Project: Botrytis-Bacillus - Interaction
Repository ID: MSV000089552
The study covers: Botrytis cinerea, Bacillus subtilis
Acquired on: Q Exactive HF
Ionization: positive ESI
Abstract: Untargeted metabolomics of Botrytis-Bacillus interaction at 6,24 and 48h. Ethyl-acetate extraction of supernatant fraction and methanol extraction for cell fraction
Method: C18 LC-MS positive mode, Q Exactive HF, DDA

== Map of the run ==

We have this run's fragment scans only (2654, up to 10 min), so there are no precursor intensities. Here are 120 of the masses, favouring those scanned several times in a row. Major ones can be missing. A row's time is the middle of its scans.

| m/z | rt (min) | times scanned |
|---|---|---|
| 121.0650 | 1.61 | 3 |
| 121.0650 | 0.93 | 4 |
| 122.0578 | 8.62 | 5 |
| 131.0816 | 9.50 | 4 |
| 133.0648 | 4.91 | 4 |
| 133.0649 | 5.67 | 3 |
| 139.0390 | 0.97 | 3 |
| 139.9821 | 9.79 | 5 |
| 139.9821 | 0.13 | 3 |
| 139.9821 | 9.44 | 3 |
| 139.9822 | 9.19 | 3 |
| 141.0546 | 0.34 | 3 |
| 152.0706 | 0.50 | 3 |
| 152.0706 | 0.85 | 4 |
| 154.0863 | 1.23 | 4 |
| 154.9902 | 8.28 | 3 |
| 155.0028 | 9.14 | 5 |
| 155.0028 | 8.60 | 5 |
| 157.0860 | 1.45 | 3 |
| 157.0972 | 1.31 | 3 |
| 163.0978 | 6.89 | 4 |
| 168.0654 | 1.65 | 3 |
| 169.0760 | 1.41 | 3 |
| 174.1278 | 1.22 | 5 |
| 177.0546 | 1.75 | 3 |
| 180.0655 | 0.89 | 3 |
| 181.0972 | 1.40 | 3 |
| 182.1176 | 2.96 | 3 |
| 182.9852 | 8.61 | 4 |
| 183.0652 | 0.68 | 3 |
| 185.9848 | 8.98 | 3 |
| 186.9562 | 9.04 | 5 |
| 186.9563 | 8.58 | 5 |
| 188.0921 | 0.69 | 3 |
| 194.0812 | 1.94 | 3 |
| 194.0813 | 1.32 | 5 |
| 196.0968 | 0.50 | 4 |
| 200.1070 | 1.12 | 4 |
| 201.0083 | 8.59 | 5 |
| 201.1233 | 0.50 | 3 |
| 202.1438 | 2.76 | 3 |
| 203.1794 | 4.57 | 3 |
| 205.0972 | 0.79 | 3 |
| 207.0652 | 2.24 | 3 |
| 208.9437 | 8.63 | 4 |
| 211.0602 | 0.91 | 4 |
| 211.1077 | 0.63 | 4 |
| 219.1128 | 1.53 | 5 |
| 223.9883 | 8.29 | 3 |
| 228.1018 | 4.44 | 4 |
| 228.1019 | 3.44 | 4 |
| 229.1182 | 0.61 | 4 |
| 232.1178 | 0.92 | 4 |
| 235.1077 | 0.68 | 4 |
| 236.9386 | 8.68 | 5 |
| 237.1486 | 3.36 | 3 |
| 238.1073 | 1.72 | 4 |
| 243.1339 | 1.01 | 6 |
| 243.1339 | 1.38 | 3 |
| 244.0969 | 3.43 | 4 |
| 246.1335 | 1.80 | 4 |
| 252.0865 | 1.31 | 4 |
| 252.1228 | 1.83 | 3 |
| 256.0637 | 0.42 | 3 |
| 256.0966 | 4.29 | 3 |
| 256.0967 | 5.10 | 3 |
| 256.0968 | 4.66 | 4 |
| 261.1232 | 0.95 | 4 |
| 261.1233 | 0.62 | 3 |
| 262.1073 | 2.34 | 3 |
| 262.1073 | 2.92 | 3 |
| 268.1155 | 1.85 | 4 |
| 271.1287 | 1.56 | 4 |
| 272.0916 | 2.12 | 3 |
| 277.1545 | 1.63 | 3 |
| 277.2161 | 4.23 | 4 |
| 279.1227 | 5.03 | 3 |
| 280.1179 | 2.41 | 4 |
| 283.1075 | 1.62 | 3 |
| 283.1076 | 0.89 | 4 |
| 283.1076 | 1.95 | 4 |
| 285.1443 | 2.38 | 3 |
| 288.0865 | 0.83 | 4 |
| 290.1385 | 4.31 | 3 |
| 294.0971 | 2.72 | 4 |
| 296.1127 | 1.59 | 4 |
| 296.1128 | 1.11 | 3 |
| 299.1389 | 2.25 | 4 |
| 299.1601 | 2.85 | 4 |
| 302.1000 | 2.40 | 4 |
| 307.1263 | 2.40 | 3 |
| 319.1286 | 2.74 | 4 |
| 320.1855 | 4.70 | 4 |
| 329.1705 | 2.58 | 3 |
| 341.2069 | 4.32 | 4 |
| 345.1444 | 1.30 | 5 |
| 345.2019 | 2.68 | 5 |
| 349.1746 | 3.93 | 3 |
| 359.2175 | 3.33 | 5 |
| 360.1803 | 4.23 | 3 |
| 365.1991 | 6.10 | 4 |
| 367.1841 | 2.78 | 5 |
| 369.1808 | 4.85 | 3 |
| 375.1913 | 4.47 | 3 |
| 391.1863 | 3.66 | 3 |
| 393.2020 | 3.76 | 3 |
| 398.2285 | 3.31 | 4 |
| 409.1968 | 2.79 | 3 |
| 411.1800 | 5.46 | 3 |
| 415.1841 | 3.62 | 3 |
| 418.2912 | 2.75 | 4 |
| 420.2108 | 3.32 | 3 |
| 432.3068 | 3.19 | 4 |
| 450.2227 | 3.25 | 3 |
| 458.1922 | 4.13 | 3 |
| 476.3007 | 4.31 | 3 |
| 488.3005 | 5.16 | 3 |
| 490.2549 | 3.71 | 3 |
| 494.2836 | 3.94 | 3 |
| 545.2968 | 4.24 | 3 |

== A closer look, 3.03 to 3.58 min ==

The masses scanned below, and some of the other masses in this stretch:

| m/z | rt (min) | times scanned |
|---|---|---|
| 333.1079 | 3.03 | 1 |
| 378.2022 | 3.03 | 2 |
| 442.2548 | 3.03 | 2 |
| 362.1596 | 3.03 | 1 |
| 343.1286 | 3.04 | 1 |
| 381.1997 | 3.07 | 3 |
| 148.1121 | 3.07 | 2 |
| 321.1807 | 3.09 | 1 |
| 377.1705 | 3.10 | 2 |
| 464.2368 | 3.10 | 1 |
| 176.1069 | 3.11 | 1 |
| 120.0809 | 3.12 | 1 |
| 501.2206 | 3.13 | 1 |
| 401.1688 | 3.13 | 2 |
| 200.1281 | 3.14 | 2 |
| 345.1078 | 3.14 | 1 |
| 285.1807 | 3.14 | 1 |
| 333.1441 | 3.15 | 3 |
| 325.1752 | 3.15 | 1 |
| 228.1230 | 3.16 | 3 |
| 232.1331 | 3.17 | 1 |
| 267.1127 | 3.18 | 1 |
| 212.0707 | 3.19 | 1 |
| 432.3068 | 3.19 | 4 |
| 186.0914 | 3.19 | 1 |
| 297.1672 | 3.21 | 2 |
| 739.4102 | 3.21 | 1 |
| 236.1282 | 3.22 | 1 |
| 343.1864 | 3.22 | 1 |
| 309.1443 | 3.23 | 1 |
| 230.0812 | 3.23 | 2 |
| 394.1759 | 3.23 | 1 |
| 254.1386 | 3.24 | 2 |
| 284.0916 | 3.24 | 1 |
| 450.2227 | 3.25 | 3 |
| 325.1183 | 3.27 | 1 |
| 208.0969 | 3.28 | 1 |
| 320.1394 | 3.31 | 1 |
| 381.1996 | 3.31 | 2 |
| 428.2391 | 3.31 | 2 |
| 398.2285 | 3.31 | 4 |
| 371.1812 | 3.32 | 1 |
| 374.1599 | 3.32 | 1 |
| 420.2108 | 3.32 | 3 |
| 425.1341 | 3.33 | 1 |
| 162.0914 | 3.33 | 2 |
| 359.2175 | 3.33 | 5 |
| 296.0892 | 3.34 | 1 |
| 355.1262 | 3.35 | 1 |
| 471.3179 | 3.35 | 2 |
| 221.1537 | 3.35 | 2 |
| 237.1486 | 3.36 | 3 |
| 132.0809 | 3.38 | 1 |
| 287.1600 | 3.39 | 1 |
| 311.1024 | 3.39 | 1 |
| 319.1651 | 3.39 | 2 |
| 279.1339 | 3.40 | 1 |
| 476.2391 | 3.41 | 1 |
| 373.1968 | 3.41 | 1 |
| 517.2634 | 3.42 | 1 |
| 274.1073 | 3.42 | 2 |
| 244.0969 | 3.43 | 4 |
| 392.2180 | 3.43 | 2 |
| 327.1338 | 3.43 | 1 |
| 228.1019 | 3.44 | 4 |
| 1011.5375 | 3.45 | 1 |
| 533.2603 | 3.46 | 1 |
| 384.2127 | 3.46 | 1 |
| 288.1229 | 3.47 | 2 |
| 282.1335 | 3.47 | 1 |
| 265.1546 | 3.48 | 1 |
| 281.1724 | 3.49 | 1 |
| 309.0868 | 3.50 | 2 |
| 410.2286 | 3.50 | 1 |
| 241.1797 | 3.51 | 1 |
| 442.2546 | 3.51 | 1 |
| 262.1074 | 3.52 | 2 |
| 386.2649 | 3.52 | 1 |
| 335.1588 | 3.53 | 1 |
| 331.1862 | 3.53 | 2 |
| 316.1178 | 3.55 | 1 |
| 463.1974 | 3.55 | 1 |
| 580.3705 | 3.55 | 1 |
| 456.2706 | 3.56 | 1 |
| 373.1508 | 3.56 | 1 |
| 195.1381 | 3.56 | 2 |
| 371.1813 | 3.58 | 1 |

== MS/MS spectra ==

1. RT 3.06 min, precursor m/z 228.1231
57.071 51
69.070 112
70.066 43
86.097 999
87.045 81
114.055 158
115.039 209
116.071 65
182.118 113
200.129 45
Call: Assigned ions: 115.039 C5H7O3+, 114.055 C5H8NO2+, 86.097 C5H12N+. Composition C11H18NO4+; not identified further. (p = 1.00) Class: Carboxylic acids and derivatives.

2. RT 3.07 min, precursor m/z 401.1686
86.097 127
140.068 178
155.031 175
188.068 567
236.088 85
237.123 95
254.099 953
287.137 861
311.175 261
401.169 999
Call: Composition C19H26N2NaO6+; not identified further. Another ion of the same compound would help confirm this. (p = 0.95)

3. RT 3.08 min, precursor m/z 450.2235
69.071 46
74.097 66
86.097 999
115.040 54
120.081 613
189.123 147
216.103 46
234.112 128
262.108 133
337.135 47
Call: Peaks explained: 262.108 C14H16NO4+, 234.112 C13H16NO3+, 189.123 C8H17N2O3+, 120.081 C8H10N+, 86.097 C5H12N+, 74.097 C4H12N+. Likely formula C22H31N3O7 ([M+H]+, ion C22H32N3O7+). (p = 0.96) Class: Polypeptides.

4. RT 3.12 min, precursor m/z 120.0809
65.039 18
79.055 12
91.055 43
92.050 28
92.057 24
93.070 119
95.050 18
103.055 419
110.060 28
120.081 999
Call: Assigned product ions: 103.055 C8H7+, 93.070 C7H9+. Composition C8H10N+; not identified further. (p = 1.00)

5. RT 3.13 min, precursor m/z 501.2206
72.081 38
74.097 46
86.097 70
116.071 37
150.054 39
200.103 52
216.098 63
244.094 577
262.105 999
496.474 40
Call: Peaks explained: 262.105 C12H17NNaO4+, 244.094 C12H15NNaO3+, 86.097 C5H12N+, 74.097 C4H12N+. Composition C24H34N2NaO8+; not identified further. (p = 0.97)

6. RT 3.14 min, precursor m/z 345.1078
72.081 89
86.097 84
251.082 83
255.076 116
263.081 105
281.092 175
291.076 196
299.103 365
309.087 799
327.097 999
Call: Fragment formulas: 327.097 C17H15N2O5+, 309.087 C17H13N2O4+, 299.103 C16H15N2O4+, 291.076 C17H11N2O3+, 281.092 C16H13N2O3+, 255.076 C14H11N2O3+. Likely formula C17H16N2O6 ([M+H]+, ion C17H17N2O6+). (p = 0.79).
Possible structures for C17H16N2O6 [M+H]+ (probability):
  O=C(O)c1cc2c([nH]c3ccccc32)c(C(=O)CC(O)C(O)CO)n1 (in silico) 11%
  O=Cc1cc2c([nH]c3ccccc32)c(C(=O)C(O)C(O)C(O)CO)n1 (in silico) 3%
  none of these 86%

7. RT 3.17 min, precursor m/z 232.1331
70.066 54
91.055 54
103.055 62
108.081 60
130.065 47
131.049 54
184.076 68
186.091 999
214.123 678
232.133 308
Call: Fragment formulas: 214.123 C14H16NO+, 186.091 C12H12NO+. Composition C14H18NO2+; not identified further. (p = 0.99)

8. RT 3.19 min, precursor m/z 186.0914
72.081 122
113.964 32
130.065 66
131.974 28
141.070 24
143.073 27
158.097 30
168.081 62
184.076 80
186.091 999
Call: Assigned ions: 168.081 C12H10N+, 158.097 C11H12N+, 141.070 C11H9+, 130.065 C9H8N+. Formula only (level 4): ion C12H12NO+; adduct uncertain.

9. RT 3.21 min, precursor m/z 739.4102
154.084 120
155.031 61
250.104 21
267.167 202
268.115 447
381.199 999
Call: Best ion formula, uncertain: C35H56N8NaO8+. Another ion of the same compound would help confirm this. (p = 0.89)

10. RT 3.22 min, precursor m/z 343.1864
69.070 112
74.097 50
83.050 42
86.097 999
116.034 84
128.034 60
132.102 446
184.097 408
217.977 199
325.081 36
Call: Peaks explained: 184.097 C9H14NO3+, 132.102 C6H14NO2+, 86.097 C5H12N+. Likely formula C16H26N2O6 ([M+H]+, ion C16H27N2O6+). (p = 0.97)

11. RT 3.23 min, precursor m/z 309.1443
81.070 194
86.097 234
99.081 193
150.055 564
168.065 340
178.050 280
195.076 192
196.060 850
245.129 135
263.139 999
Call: Likely formula C15H20N2O5 ([M+H]+, ion C15H21N2O5+). (p = 0.94) Class: Carboxylic acids and derivatives.

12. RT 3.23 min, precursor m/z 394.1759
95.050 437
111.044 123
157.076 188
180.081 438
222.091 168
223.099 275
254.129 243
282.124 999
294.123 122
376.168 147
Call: Fragment formulas: 282.124 C16H16N3O2+, 254.129 C15H16N3O+, 180.081 C13H10N+, 95.050 C6H7O+. Likely formula C22H23N3O4 ([M+H]+, ion C22H24N3O4+). (p = 0.91)

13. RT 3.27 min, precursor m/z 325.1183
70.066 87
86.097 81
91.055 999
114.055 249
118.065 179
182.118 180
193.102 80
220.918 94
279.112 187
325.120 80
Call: Fragment formulas: 114.055 C5H8NO2+, 91.055 C7H7+. Likely formula C18H16N2O4 ([M+H]+, ion C18H17N2O4+). (p = 0.90).
Possible structures for C18H16N2O4 [M+H]+ (probability):
  O=C1NC2(Cc3ccccc3O2)C(=O)NC1(O)Cc1ccccc1 (in silico) 13%
  O=C1C(=C(O)c2ccccc2)NC(Cc2ccccc2)C(=O)N1O 10%
  none of these 77%

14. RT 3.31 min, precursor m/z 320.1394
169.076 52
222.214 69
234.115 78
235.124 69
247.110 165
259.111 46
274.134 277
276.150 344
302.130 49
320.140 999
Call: Fragments: 302.130 C19H16N3O+, 276.150 C18H18N3+, 274.134 C18H16N3+, 235.124 C16H15N2+, 169.076 C11H9N2+. Composition C19H18N3O2+; not identified further. (p = 0.99)

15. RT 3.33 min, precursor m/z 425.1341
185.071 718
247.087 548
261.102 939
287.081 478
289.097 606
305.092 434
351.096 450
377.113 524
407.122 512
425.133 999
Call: Peaks explained: 289.097 C18H13N2O2+, 185.071 C11H9N2O+. Likely formula C22H20N2O7 ([M+H]+, ion C22H21N2O7+). (p = 0.76)

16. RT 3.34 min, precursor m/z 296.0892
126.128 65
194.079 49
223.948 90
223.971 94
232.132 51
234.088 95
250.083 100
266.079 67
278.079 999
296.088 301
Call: Composition C15H15NNaO4+; not identified further. Another ion of the same compound would help confirm this. (p = 0.97)

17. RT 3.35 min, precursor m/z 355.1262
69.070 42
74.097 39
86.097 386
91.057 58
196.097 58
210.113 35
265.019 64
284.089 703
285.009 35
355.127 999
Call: Composition C17H20N2NaO5+; not identified further. Another ion of the same compound would help confirm this. (p = 0.94)

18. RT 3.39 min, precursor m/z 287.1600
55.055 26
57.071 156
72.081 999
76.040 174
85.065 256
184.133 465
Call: Fragment formulas: 184.133 C10H18NO2+, 72.081 C4H10N+. Likely formula C13H22N2O5 ([M+H]+, ion C13H23N2O5+). (p = 0.99)

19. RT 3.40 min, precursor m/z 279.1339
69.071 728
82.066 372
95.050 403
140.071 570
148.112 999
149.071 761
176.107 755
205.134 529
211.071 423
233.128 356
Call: Fragment formulas: 205.134 C12H17N2O+, 176.107 C11H14NO+, 149.071 C8H9N2O+, 148.112 C10H14N+, 140.071 C7H10NO2+, 69.071 C5H9+. Best ion formula, uncertain: C14H19N2O4+. (p = 0.89)

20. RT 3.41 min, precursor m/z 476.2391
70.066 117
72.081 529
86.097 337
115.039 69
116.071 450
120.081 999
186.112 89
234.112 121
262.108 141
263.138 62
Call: Assigned product ions: 120.081 C8H10N+, 72.081 C4H10N+. Likely formula C24H33N3O7 ([M+H]+, ion C24H34N3O7+). (p = 0.95). Class: Carboxylic acids and derivatives.
Possible structures for C24H33N3O7 [M+H]+ (probability):
  CCC(C)C(NC(=O)CCC(=O)O)C(=O)NC(Cc1ccccc1)C(=O)N1CCCC1C(=O)O (in silico) 17%
  none of these 83%

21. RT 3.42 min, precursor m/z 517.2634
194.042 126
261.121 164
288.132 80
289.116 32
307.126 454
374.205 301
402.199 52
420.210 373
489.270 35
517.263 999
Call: Assigned product ions: 420.210 C19H31N3NaO6+, 374.205 C18H29N3NaO4+. Likely formula C24H38N4O7 ([M+Na]+, ion C24H38N4NaO7+). (p = 0.95)

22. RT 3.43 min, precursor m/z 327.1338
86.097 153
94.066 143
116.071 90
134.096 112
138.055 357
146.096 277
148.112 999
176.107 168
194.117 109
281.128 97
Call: Fragment formulas: 148.112 C10H14N+, 138.055 C7H8NO2+. Ion C18H19N2O4+; neutral C18H18N2O4, RDBE 11; structure open.

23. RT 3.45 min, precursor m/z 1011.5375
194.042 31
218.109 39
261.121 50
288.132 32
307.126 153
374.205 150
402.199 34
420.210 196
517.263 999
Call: Elutes with scan 21, and together they fit one molecule, C24H38N4O7, as [M+Na]+ there and [2M+Na]+ here. That would make the ion C48H76N8NaO14+.

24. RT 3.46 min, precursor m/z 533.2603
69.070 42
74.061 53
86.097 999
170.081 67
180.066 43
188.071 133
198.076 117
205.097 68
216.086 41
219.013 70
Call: Low-mass fragments fit 86.097 C5H12N+. Ranked ion formulas (unconfirmed): C26H37N4O8+, score 0.09. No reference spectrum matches.

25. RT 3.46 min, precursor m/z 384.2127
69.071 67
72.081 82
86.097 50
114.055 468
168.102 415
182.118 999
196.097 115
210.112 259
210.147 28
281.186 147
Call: Ranked ion formulas (unconfirmed): C18H30N3O6+, score 0.83. If right, neutral C18H29N3O6, [M+H]+. If C18H30N3O6+: assigned ions: 182.118 C10H16NO2+, 168.102 C9H14NO2+, 114.055 C5H8NO2+. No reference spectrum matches.

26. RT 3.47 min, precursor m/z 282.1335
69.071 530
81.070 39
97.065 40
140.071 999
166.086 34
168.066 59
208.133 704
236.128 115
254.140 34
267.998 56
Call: Fragment formulas: 208.133 C12H18NO2+, 140.071 C7H10NO2+. Likely formula C14H19NO5 ([M+H]+, ion C14H20NO5+). (p = 0.89). Class: Carboxylic acids and derivatives.
Possible structures for C14H19NO5 [M+H]+ (probability):
  CCC(C)C(C(=O)O)N1C(=O)C2C3CCC(O3)C2C1=O 18%
  CC(C)CC(C(=O)O)N1C(=O)C2C3CCC(O3)C2C1=O 6%
  none of these 76%

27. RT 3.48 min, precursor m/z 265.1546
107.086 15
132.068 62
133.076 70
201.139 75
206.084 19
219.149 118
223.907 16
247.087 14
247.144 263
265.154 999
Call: Mass differences fit H2O to 247.144, CH2O2 to 219.149, CH2O2 + H2O to 201.139. Fragments: 247.144 C14H19N2O2+, 219.149 C13H19N2O+, 201.139 C13H17N2+, 133.076 C8H9N2+, 107.086 C8H11+. Likely formula C14H20N2O3 ([M+H]+, ion C14H21N2O3+). (p = 0.88)

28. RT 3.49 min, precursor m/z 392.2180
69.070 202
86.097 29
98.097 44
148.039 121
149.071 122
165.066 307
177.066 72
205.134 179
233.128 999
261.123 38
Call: Fragments: 233.128 C13H17N2O2+, 165.066 C8H9N2O2+, 69.070 C5H9+. Best ion formula, uncertain: C20H30N3O5+. (p = 0.77)

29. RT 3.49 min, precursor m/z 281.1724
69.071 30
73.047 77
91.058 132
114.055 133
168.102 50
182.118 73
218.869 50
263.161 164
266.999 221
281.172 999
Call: Likely aluminium adduct ion: AlC12H30O3S+. (p = 0.65)

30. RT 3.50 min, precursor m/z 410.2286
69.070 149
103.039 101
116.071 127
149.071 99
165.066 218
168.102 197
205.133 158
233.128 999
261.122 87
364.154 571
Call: Best ion formula, uncertain: C20H32N3O6+. Another ion of the same compound would help confirm this. (p = 0.89)

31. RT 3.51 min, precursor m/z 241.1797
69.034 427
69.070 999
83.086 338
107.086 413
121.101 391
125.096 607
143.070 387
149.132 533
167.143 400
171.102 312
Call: Assigned product ions: 149.132 C11H17+, 125.096 C8H13O+, 69.070 C5H9+, 69.034 C4H5O+. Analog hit: FA 14:1 | [M+H]+ | delta +13.9793 | +O -H2. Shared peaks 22, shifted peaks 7. Formula C14H24O3, [M+H]+. The link is tentative.

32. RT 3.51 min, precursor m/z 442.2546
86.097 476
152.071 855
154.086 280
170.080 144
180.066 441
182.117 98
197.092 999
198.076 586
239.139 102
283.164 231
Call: Fragment formulas: 197.092 C9H13N2O3+, 152.071 C8H10NO2+. Best ion formula, uncertain: C21H36N3O7+. (p = 0.65)

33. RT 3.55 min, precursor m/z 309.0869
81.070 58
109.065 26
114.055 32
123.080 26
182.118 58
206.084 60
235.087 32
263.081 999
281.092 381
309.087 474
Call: Mass differences fit CO to 281.092, CH2O2 to 263.081. Fragments: 281.092 C16H13N2O3+, 263.081 C16H11N2O2+. [M+H]+ of C17H12N2O4, probably Flazin, O=C(O)c1cc2c([nH]c3ccccc32)c(-c2ccc(CO)o2)n1. (p = 0.75).
Possible structures for C17H12N2O4 [M+H]+ (probability):
  Flazin, O=C(O)c1cc2c([nH]c3ccccc32)c(-c2ccc(CO)o2)n1 75%
  none of these 25%

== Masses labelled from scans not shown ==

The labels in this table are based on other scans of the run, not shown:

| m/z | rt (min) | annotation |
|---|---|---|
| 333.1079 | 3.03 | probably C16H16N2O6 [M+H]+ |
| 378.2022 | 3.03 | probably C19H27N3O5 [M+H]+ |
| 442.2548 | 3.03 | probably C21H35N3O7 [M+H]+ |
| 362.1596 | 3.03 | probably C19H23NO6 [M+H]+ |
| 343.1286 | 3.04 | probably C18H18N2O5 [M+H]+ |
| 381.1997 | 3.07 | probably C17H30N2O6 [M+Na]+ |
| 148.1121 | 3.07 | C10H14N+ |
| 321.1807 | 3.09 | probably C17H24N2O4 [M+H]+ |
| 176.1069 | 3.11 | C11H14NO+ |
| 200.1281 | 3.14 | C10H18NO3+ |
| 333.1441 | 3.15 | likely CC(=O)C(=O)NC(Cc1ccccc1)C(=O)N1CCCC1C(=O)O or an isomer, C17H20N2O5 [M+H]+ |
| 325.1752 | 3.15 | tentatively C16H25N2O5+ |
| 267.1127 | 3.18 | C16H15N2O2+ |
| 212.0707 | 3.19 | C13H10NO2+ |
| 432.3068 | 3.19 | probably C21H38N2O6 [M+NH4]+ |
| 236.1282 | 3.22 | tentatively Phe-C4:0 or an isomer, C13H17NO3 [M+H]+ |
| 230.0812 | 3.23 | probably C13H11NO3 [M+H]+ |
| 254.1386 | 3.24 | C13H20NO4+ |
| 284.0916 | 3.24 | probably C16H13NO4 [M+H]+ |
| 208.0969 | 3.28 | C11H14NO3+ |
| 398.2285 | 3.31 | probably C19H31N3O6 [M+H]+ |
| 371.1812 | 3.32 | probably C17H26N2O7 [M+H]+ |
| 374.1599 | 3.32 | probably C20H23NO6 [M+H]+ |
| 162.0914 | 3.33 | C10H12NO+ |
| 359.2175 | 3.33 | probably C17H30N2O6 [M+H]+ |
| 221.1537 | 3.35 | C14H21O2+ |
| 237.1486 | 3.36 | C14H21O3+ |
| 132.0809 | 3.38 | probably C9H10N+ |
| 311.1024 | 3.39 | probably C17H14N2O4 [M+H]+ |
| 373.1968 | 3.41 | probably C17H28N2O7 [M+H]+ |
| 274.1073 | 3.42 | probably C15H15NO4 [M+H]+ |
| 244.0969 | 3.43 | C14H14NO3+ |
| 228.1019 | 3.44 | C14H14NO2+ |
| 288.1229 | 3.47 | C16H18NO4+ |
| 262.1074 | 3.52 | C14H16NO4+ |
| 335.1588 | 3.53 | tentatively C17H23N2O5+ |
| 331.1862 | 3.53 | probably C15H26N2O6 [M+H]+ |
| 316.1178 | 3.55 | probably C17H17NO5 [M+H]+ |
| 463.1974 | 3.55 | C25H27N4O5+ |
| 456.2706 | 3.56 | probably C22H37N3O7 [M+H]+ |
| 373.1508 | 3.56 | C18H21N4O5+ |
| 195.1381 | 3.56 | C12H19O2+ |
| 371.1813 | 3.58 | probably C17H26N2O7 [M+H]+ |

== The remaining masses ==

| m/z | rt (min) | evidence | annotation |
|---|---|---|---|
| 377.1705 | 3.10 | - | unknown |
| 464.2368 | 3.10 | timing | probably [M+Na]+ of the molecule that gives 442.2548 (C21H35N3O7) |
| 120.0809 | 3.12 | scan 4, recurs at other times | C8H10N+ (perhaps background, or a peak's tail) |
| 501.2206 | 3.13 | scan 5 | C24H34N2NaO8+ |
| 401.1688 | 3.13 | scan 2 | probably C19H26N2NaO6+ |
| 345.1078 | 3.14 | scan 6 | probably C17H16N2O6 [M+H]+ |
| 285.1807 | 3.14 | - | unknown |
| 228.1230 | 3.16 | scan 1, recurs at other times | C11H18NO4+ (perhaps background, or a peak's tail) |
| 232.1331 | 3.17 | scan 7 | C14H18NO2+ |
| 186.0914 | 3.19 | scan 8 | C12H12NO+ |
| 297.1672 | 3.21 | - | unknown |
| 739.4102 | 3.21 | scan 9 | tentatively C35H56N8NaO8+ |
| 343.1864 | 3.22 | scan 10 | probably C16H26N2O6 [M+H]+ |
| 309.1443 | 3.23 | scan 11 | probably C15H20N2O5 [M+H]+ |
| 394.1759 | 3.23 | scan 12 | probably C22H23N3O4 [M+H]+ |
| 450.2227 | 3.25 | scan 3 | probably C22H31N3O7 [M+H]+ |
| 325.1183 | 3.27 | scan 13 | probably C18H16N2O4 [M+H]+ |
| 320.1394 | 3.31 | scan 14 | C19H18N3O2+ |
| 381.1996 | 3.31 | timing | probably [M+Na]+ of the molecule that gives 359.2175 (C17H30N2O6) |
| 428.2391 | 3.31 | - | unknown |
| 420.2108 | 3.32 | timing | probably [M+Na]+ of the molecule that gives 398.2285 (C19H31N3O6) |
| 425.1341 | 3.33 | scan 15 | probably C22H20N2O7 [M+H]+ |
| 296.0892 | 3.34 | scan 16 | probably C15H15NNaO4+ |
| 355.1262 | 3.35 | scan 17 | probably C17H20N2NaO5+ |
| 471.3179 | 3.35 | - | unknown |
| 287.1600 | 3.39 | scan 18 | probably C13H22N2O5 [M+H]+ |
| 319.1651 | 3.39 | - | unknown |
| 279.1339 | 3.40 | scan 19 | tentatively C14H19N2O4+ |
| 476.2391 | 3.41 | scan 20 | probably C24H33N3O7 [M+H]+ |
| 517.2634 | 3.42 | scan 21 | probably C24H38N4O7 [M+Na]+ |
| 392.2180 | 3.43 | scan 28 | tentatively C20H30N3O5+ |
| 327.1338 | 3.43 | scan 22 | C18H19N2O4+ |
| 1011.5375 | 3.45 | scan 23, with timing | probably [2M+Na]+ of the molecule that gives 517.2634 (C24H38N4O7) |
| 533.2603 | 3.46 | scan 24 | unknown |
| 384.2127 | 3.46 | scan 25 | unknown |
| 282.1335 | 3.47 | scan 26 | probably C14H19NO5 [M+H]+ |
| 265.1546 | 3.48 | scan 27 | probably C14H20N2O3 [M+H]+ |
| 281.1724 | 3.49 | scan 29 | probably an aluminium adduct ion |
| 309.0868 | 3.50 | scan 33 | likely Flazin, C17H12N2O4 [M+H]+ |
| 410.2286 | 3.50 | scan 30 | tentatively C20H32N3O6+ |
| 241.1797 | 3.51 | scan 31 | probably C14H24O3 [M+H]+ |
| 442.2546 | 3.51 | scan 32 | tentatively C21H36N3O7+ |
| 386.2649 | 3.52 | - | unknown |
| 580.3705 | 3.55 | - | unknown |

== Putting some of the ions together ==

- At 3.03 min, 2 masses probably come from one molecule, C21H35N3O7: 442.2548 [M+H]+ and 464.2368 [M+Na]+.
- At 3.31 min, 2 masses probably come from one molecule, C19H31N3O6: 398.2285 [M+H]+ and 420.2108 [M+Na]+.
- At 3.33 min, 2 masses probably come from one molecule, C17H30N2O6: 359.2175 [M+H]+ and 381.1996 [M+Na]+.
- At 3.42 min, 2 masses probably come from one molecule, C24H38N4O7: 517.2634 [M+Na]+ and 1011.5375 [2M+Na]+.